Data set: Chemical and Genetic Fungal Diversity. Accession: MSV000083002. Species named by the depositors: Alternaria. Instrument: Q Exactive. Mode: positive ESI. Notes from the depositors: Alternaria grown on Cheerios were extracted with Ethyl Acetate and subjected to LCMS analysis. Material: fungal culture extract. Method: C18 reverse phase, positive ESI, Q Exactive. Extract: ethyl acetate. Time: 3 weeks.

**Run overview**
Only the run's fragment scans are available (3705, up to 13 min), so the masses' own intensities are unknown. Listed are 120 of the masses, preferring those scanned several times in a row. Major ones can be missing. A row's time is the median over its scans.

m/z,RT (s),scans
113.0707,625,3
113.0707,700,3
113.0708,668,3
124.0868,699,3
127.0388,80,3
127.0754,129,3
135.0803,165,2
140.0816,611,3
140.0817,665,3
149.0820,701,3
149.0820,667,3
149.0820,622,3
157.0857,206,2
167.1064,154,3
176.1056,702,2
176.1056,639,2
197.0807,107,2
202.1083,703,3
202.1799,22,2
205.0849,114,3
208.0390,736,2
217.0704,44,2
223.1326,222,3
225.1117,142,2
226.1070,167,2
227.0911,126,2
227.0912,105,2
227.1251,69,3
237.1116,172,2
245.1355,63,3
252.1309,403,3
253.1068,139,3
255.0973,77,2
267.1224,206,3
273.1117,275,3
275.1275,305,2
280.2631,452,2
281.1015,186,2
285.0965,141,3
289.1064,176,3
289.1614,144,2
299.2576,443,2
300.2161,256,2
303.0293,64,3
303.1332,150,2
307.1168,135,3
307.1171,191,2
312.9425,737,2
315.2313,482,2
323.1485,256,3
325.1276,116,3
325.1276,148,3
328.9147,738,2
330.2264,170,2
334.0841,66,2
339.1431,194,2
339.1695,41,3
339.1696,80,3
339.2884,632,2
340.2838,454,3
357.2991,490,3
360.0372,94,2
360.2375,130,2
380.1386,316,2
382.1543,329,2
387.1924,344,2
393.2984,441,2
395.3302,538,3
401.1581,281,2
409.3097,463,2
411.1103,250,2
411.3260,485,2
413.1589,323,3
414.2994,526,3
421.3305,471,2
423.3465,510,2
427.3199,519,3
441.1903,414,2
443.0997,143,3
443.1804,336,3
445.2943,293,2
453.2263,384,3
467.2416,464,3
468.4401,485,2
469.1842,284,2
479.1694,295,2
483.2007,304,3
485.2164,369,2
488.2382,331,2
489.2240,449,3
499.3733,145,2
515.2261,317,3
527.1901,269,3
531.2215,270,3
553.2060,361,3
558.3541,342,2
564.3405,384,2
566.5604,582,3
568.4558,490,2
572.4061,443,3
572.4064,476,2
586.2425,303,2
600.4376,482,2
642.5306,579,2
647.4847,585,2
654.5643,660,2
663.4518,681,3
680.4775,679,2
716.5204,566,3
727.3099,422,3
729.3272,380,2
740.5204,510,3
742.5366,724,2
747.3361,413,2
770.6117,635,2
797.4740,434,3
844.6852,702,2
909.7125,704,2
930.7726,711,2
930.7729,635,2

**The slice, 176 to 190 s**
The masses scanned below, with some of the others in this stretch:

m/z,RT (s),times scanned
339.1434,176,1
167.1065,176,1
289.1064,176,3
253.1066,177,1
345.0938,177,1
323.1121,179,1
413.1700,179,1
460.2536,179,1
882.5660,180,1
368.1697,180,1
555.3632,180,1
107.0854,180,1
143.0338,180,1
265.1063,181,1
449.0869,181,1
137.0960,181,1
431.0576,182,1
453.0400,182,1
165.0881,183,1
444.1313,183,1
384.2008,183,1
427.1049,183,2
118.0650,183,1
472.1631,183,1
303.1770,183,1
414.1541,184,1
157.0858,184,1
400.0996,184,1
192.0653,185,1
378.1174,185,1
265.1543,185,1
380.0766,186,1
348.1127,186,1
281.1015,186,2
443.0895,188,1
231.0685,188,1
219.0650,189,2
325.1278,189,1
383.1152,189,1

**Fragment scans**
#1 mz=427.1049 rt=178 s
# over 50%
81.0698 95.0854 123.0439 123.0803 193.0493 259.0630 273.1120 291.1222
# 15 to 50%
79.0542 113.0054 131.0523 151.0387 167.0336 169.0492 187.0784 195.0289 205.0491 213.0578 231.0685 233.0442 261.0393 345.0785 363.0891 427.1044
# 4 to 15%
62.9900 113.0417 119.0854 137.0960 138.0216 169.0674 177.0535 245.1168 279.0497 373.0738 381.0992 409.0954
Ion formula C19H23O9S+; adduct and structure open. Estimated probability 0.99. Class: Macrolides and analogues.
Peak assignments:
  62.9900 CH3OS+
  79.0542 C6H7+
  81.0698 C6H9+
  95.0854 C7H11+
  113.0054 C5H5OS+
  113.0417 C6H9S+
  119.0854 C9H11+
  123.0439 C7H7O2+
  123.0803 C8H11O+
  131.0523 C6H11OS+
  137.0960 C9H13O+
  151.0387 C8H7O3+
  167.0336 C8H7O4+
  169.0492 C8H9O4+
  169.0674 C9H13OS+
  177.0535 C10H9O3+
  187.0784 C9H15O2S+
  193.0493 C10H9O4+
  195.0289 C9H7O5+
  205.0491 C11H9O4+
  213.0578 C10H13O3S+
  231.0685 C10H15O4S+ (C9H8O5 lost)
  233.0442 C12H9O5+ (C7H14O4S lost)
  245.1168 C15H17O3+ (C4H6O6S lost)
  259.0630 C11H15O5S+ (C8H8O4 lost)
  261.0393 C13H9O6+ (C6H14O3S lost)
  273.1120 C16H17O4+ (C3H6O5S lost)
  279.0497 C13H11O7+ (C6H12O2S lost)
  291.1222 C16H19O5+ (C3H4O4S lost)
  345.0785 C18H17O5S+
  363.0891 C18H19O6S+ (CH2O2 + H2O lost)
  373.0738 C19H17O6S+ (3 H2O lost)
  381.0992 C18H21O7S+ (CH2O2 lost)
  409.0954 C19H21O8S+ (H2O lost)
  427.1044 precursor

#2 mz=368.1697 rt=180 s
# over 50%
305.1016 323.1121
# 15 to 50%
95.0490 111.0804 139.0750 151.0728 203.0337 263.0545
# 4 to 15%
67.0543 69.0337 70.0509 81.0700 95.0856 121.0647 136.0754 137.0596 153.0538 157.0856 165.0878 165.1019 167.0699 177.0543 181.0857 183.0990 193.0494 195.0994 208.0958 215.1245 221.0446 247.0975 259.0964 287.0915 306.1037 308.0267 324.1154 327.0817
Tentative composition C18H26NO7+. Estimated probability 0.73.
Peak assignments:
  67.0543 C5H7+
  69.0337 C4H5O+
  81.0700 C6H9+
  95.0490 C6H7O+
  95.0856 C7H11+
  111.0804 C7H11O+
  121.0647 C8H9O+
  136.0754 C8H10NO+
  137.0596 C8H9O2+
  139.0750 C8H11O2+
  153.0538 C8H9O3+
  157.0856 C8H13O3+
  167.0699 C9H11O3+
  177.0543 C10H9O3+ (C8H17NO4 lost)
  181.0857 C10H13O3+ (C8H13NO4 lost)
  193.0494 C10H9O4+ (C8H17NO3 lost)
  208.0958 C11H14NO3+ (C7H12O4 lost)
  221.0446 C11H9O5+ (C7H17NO2 lost)
  259.0964 C15H15O4+
  287.0915 C16H15O5+
  305.1016 C16H17O6+
  323.1121 C16H19O7+ (C2H7N lost)

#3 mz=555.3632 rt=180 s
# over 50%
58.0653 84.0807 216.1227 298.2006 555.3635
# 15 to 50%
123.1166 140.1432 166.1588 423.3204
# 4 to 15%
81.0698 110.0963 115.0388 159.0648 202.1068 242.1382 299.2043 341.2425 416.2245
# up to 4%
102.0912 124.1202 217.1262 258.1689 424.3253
Likely formula C29H50N2O8 ([M+H]+, ion C29H51N2O8+). Estimated probability 0.90.
Peak assignments:
  58.0653 C3H8N+
  81.0698 C6H9+
  84.0807 C5H10N+
  102.0912 C5H12NO+
  110.0963 C7H12N+
  115.0388 C5H7O3+
  123.1166 C9H15+
  140.1432 C9H18N+
  159.0648 C7H11O4+
  166.1588 C11H20N+
  202.1068 C9H16NO4+
  216.1227 C10H18NO4+
  242.1382 C12H20NO4+
  298.2006 C16H28NO4+
  341.2425 C18H33N2O4+
  423.3204 C24H43N2O4+ (C5H8O4 lost)
  555.3635 precursor

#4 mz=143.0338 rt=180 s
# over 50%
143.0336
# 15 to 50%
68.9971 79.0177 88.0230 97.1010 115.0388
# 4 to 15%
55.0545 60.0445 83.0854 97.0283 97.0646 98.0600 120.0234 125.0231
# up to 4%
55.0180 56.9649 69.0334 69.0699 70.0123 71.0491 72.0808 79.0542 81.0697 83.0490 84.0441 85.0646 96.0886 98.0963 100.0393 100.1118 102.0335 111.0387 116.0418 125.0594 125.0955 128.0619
Likely formula C6H6O4 ([M+H]+, ion C6H7O4+). Estimated probability 0.77.
Peak assignments:
  55.0545 C4H7+ (C2O4 lost)
  68.9971 C3HO2+ (C3H6O2 lost)
  69.0334 C4H5O+ (C2H2O3 lost)
  79.0177 C5H3O+ (CH2O2 + H2O lost)
  97.0283 C5H5O2+ (CH2O2 lost)
  115.0388 C5H7O3+ (CO lost)
  125.0231 C6H5O3+ (H2O lost)
  143.0336 precursor

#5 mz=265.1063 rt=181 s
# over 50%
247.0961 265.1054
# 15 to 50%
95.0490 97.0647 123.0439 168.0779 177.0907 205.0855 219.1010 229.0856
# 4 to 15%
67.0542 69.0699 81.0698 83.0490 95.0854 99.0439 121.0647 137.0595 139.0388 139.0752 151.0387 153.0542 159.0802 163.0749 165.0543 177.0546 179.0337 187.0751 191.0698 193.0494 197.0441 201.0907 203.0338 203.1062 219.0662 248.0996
Ion formula C14H17O5+; adduct and structure open. Estimated probability 1.00.
Peak assignments:
  67.0542 C5H7+ (C9H10O5 lost)
  69.0699 C5H9+ (C9H8O5 lost)
  81.0698 C6H9+ (C8H8O5 lost)
  83.0490 C5H7O+ (C9H10O4 lost)
  95.0490 C6H7O+ (C8H10O4 lost)
  95.0854 C7H11+ (C7H6O5 lost)
  97.0647 C6H9O+ (C8H8O4 lost)
  99.0439 C5H7O2+ (C9H10O3 lost)
  121.0647 C8H9O+ (C6H8O4 lost)
  123.0439 C7H7O2+ (C7H10O3 lost)
  137.0595 C8H9O2+ (C6H8O3 lost)
  139.0388 C7H7O3+ (C7H10O2 lost)
  139.0752 C8H11O2+ (C6H6O3 lost)
  151.0387 C8H7O3+ (C6H10O2 lost)
  153.0542 C8H9O3+ (C6H8O2 lost)
  159.0802 C11H11O+ (C3H6O4 lost)
  163.0749 C10H11O2+ (C4H6O3 lost)
  165.0543 C9H9O3+ (C5H8O2 lost)
  168.0779 C9H12O3+•
  177.0546 C10H9O3+ (C4H8O2 lost)
  177.0907 C11H13O2+ (C3H4O3 lost)
  179.0337 C9H7O4+ (C5H10O lost)
  187.0751 C12H11O2+ (C2H6O3 lost)
  191.0698 C11H11O3+ (C3H6O2 lost)
  193.0494 C10H9O4+ (C4H8O lost)
  197.0441 C9H9O5+ (C5H8 lost)
  201.0907 C13H13O2+ (CH2O2 + H2O lost)
  203.0338 C11H7O4+
  203.1062 C13H15O2+ (CH2O3 lost)
  205.0855 C12H13O3+ (C2H4O2 lost)
  219.1010 C13H15O3+ (CH2O2 lost)
  229.0856 C14H13O3+ (2 H2O lost)
  247.0961 C14H15O4+ (H2O lost)
  265.1054 precursor

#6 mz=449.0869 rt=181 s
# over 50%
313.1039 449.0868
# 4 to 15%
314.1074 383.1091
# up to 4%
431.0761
[M+Na]+ of C19H22O9S; best candidate, uncertain: Cyclosulfoxicurvularin, CC1CCCC2C(C(=O)c3c(O)cc(O)cc3CC(=O)O1)C(O)(C(=O)O)C[S+]2[O-]. Estimated probability 0.68.
Peak assignments:
  313.1039 C16H18NaO5+ (C3H4O4S lost)
  383.1091 C19H20NaO7+ (H2O2S lost)
  449.0868 precursor
Structure candidates for C19H22O9S [M+Na]+, most likely first:
  Cyclosulfoxicurvularin, CC1CCCC2C(C(=O)c3c(O)cc(O)cc3CC(=O)O1)C(O)(C(=O)O)C[S+]2[O-] 0.68
  CC1CCCC(S(=O)CC(=O)C(=O)O)CC(=O)c2c(O)cc(O)cc2CC(=O)O1 (in silico) 0.03
  other 0.29

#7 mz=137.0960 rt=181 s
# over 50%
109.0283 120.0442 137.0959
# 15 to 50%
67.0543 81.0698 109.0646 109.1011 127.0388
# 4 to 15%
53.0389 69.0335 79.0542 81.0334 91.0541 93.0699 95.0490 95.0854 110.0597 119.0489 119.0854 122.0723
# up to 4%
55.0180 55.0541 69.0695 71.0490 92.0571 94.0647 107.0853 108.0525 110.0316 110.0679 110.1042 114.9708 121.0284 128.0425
Ion formula C9H13O+; adduct and structure open.

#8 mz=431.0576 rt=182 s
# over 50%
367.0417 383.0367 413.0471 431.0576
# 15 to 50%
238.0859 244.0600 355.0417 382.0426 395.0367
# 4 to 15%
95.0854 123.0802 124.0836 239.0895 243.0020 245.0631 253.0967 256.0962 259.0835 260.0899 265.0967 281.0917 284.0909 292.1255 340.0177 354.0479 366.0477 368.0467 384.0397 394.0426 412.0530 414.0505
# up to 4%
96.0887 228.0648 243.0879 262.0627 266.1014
Losses from the precursor: H2O to 413.0471, 2 H2O to 395.0367, CH2O2 + H2O to 367.0417. Small ions: 123.0802 C8H11O+, 95.0854 C7H11+.

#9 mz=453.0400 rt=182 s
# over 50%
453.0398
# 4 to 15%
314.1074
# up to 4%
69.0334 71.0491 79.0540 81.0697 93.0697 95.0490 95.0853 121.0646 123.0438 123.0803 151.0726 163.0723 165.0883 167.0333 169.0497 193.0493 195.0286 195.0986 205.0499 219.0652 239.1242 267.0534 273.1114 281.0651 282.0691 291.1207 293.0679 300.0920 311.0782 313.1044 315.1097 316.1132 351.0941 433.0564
Small ions: 169.0497 C8H9O4+, 123.0803 C8H11O+, 123.0438 C7H7O2+, 121.0646 C8H9O+, 95.0853 C7H11+, 95.0490 C6H7O+, 93.0697 C7H9+, 81.0697 C6H9+, 79.0540 C6H7+, 71.0491 C4H7O+, 69.0334 C4H5O+.

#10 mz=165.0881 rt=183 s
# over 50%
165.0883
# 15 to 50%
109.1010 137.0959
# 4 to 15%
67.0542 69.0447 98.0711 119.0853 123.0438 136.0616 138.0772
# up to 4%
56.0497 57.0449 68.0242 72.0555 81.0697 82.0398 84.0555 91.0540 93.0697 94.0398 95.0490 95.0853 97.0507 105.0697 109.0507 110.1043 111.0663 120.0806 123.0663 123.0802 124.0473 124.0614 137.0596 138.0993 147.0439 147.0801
Ion formula C6H9N6+; adduct and structure open. A better scan would help confirm this.

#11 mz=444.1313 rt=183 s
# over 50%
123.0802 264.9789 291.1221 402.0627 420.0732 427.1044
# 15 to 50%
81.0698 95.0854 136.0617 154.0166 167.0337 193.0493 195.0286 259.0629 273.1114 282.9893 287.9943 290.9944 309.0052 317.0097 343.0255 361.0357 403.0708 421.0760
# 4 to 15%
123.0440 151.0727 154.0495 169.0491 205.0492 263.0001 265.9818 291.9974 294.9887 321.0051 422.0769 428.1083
Appears at about the same time as scan 6, and the two masses fit one molecule, C19H22O9S, as [M+Na]+ there and [M+NH4]+ here. The ion is then C19H26NO9S+.

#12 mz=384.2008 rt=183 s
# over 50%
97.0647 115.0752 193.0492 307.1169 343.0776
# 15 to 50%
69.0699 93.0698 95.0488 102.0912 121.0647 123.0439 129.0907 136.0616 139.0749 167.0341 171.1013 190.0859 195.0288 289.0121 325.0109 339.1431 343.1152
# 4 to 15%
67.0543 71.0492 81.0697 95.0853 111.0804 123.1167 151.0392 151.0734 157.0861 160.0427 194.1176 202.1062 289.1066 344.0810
Ion formula C19H30NO7+; adduct and structure open. Estimated probability 0.99.
Peak assignments:
  67.0543 C5H7+
  69.0699 C5H9+
  71.0492 C4H7O+
  81.0697 C6H9+
  93.0698 C7H9+
  95.0488 C6H7O+
  95.0853 C7H11+
  97.0647 C6H9O+
  111.0804 C7H11O+
  115.0752 C6H11O2+
  121.0647 C8H9O+
  123.0439 C7H7O2+
  123.1167 C9H15+
  129.0907 C7H13O2+
  139.0749 C8H11O2+
  151.0392 C8H7O3+
  157.0861 C8H13O3+
  167.0341 C8H7O4+
  171.1013 C9H15O3+
  190.0859 C11H12NO2+ (C8H18O5 lost)
  193.0492 C10H9O4+ (C9H21NO3 lost)
  194.1176 C11H16NO2+ (C8H14O5 lost)
  195.0288 C9H7O5+ (C10H23NO2 lost)
  202.1062 C9H16NO4+ (C10H14O3 lost)
  289.1066 C16H17O5+
  307.1169 C16H19O6+
  339.1431 C17H23O7+ (C2H7N lost)

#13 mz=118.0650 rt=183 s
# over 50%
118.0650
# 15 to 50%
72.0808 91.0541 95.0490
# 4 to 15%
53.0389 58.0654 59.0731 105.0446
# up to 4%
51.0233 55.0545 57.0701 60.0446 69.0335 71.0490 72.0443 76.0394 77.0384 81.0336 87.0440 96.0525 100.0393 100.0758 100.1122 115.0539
Tentative composition C8H8N+.

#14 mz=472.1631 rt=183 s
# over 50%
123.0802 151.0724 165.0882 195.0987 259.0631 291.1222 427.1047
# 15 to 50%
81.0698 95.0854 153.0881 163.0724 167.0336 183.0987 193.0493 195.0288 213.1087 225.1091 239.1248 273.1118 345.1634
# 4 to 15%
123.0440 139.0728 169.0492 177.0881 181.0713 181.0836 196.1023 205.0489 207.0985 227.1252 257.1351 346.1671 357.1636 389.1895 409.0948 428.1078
Losses from the precursor: C2H7N to 427.1047. Small ions: 169.0492 C8H9O4+, 123.0802 C8H11O+, 123.0440 C7H7O2+, 95.0854 C7H11+, 81.0698 C6H9+.

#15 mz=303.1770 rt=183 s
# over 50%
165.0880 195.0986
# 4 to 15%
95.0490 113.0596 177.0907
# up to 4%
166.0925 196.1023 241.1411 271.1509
Ion formula C11H23N6O4+; adduct and structure open. Estimated probability 0.90.
Peak assignments:
  95.0490 C6H7O+
  113.0596 C6H9O2+ (C5H14N6O2 lost)
  165.0880 C6H9N6+

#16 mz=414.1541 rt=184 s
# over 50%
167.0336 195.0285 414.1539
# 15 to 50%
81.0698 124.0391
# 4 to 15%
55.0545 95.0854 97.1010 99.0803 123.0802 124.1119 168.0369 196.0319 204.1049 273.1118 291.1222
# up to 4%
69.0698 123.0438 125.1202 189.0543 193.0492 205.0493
Likely formula C22H23NO7 ([M+H]+, ion C22H24NO7+). Estimated probability 0.73.
Peak assignments:
  55.0545 C4H7+
  81.0698 C6H9+
  95.0854 C7H11+
  97.1010 C7H13+
  99.0803 C6H11O+
  123.0802 C8H11O+
  124.0391 C6H6NO2+
  124.1119 C8H14N+
  167.0336 C8H7O4+
  195.0285 C9H7O5+
  273.1118 C16H17O4+ (C6H7NO3 lost)
  291.1222 C16H19O5+ (C6H5NO2 lost)
  414.1539 precursor

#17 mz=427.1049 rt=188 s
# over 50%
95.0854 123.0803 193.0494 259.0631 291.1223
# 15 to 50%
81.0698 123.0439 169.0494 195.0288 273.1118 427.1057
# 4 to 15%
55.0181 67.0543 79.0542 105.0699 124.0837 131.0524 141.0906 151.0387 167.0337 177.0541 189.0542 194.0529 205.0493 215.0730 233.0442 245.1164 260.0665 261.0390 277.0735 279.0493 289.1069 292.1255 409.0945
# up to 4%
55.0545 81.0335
Elutes with scan 6, and together they fit one molecule, C19H22O9S, as [M+Na]+ there and [M+H]+ here. So this ion is probably C19H23O9S+.
Peak assignments:
  55.0181 C3H3O+
  67.0543 C5H7+
  79.0542 C6H7+
  81.0698 C6H9+
  95.0854 C7H11+
  105.0699 C8H9+
  123.0439 C7H7O2+
  123.0803 C8H11O+
  131.0524 C6H11OS+
  141.0906 C8H13O2+
  151.0387 C8H7O3+
  167.0337 C8H7O4+
  169.0494 C8H9O4+
  177.0541 C10H9O3+
  189.0542 C11H9O3+
  193.0494 C10H9O4+
  195.0288 C9H7O5+
  205.0493 C11H9O4+
  215.0730 C10H15O3S+
  233.0442 C12H9O5+ (C7H14O4S lost)
  245.1164 C15H17O3+ (C4H6O6S lost)
  259.0631 C11H15O5S+ (C8H8O4 lost)
  261.0390 C13H9O6+ (C6H14O3S lost)
  273.1118 C16H17O4+ (C3H6O5S lost)
  277.0735 C11H17O6S+ (C8H6O3 lost)
  279.0493 C13H11O7+ (C6H12O2S lost)
  289.1069 C16H17O5+ (C3H6O4S lost)
  291.1223 C16H19O5+ (C3H4O4S lost)
  409.0945 C19H21O8S+ (H2O lost)
  427.1057 precursor

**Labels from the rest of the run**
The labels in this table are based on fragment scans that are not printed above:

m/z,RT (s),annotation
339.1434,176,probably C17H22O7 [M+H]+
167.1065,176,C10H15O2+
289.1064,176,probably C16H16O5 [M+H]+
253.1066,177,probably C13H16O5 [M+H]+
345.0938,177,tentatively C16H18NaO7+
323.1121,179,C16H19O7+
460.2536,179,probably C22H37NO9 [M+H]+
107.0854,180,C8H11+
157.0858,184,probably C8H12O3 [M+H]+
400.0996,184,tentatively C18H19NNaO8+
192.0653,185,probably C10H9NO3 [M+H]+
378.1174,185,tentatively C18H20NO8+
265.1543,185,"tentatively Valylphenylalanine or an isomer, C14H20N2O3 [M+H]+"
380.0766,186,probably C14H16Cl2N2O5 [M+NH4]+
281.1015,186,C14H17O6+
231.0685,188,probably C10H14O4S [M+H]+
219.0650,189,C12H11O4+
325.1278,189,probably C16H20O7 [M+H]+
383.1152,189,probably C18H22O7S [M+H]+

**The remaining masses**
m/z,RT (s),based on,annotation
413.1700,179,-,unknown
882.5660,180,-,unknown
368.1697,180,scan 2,tentatively C18H26NO7+
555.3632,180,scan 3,probably C29H50N2O8 [M+H]+
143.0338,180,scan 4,probably C6H6O4 [M+H]+
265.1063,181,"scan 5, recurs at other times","C14H17O5+ (perhaps background, or a peak's tail)"
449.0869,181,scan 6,"tentatively Cyclosulfoxicurvularin, C19H22O9S [M+Na]+"
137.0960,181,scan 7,probably C9H13O+
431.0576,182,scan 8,unknown
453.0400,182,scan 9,unknown
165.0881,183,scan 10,probably C6H9N6+
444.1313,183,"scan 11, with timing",probably [M+NH4]+ of the molecule that gives 449.0869 (tentatively Cyclosulfoxicurvularin)
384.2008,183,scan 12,C19H30NO7+
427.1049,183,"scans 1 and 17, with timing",probably [M+H]+ of the molecule that gives 449.0869 (tentatively Cyclosulfoxicurvularin)
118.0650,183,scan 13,tentatively C8H8N+
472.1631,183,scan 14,unknown
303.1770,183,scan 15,C11H23N6O4+
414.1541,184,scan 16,probably C22H23NO7 [M+H]+
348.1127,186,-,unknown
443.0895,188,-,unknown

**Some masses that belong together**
- At 181 s, 3 masses probably come from one molecule, tentatively Cyclosulfoxicurvularin (C19H22O9S): 449.0869 [M+Na]+, 427.1049 [M+H]+ and 444.1313 [M+NH4]+.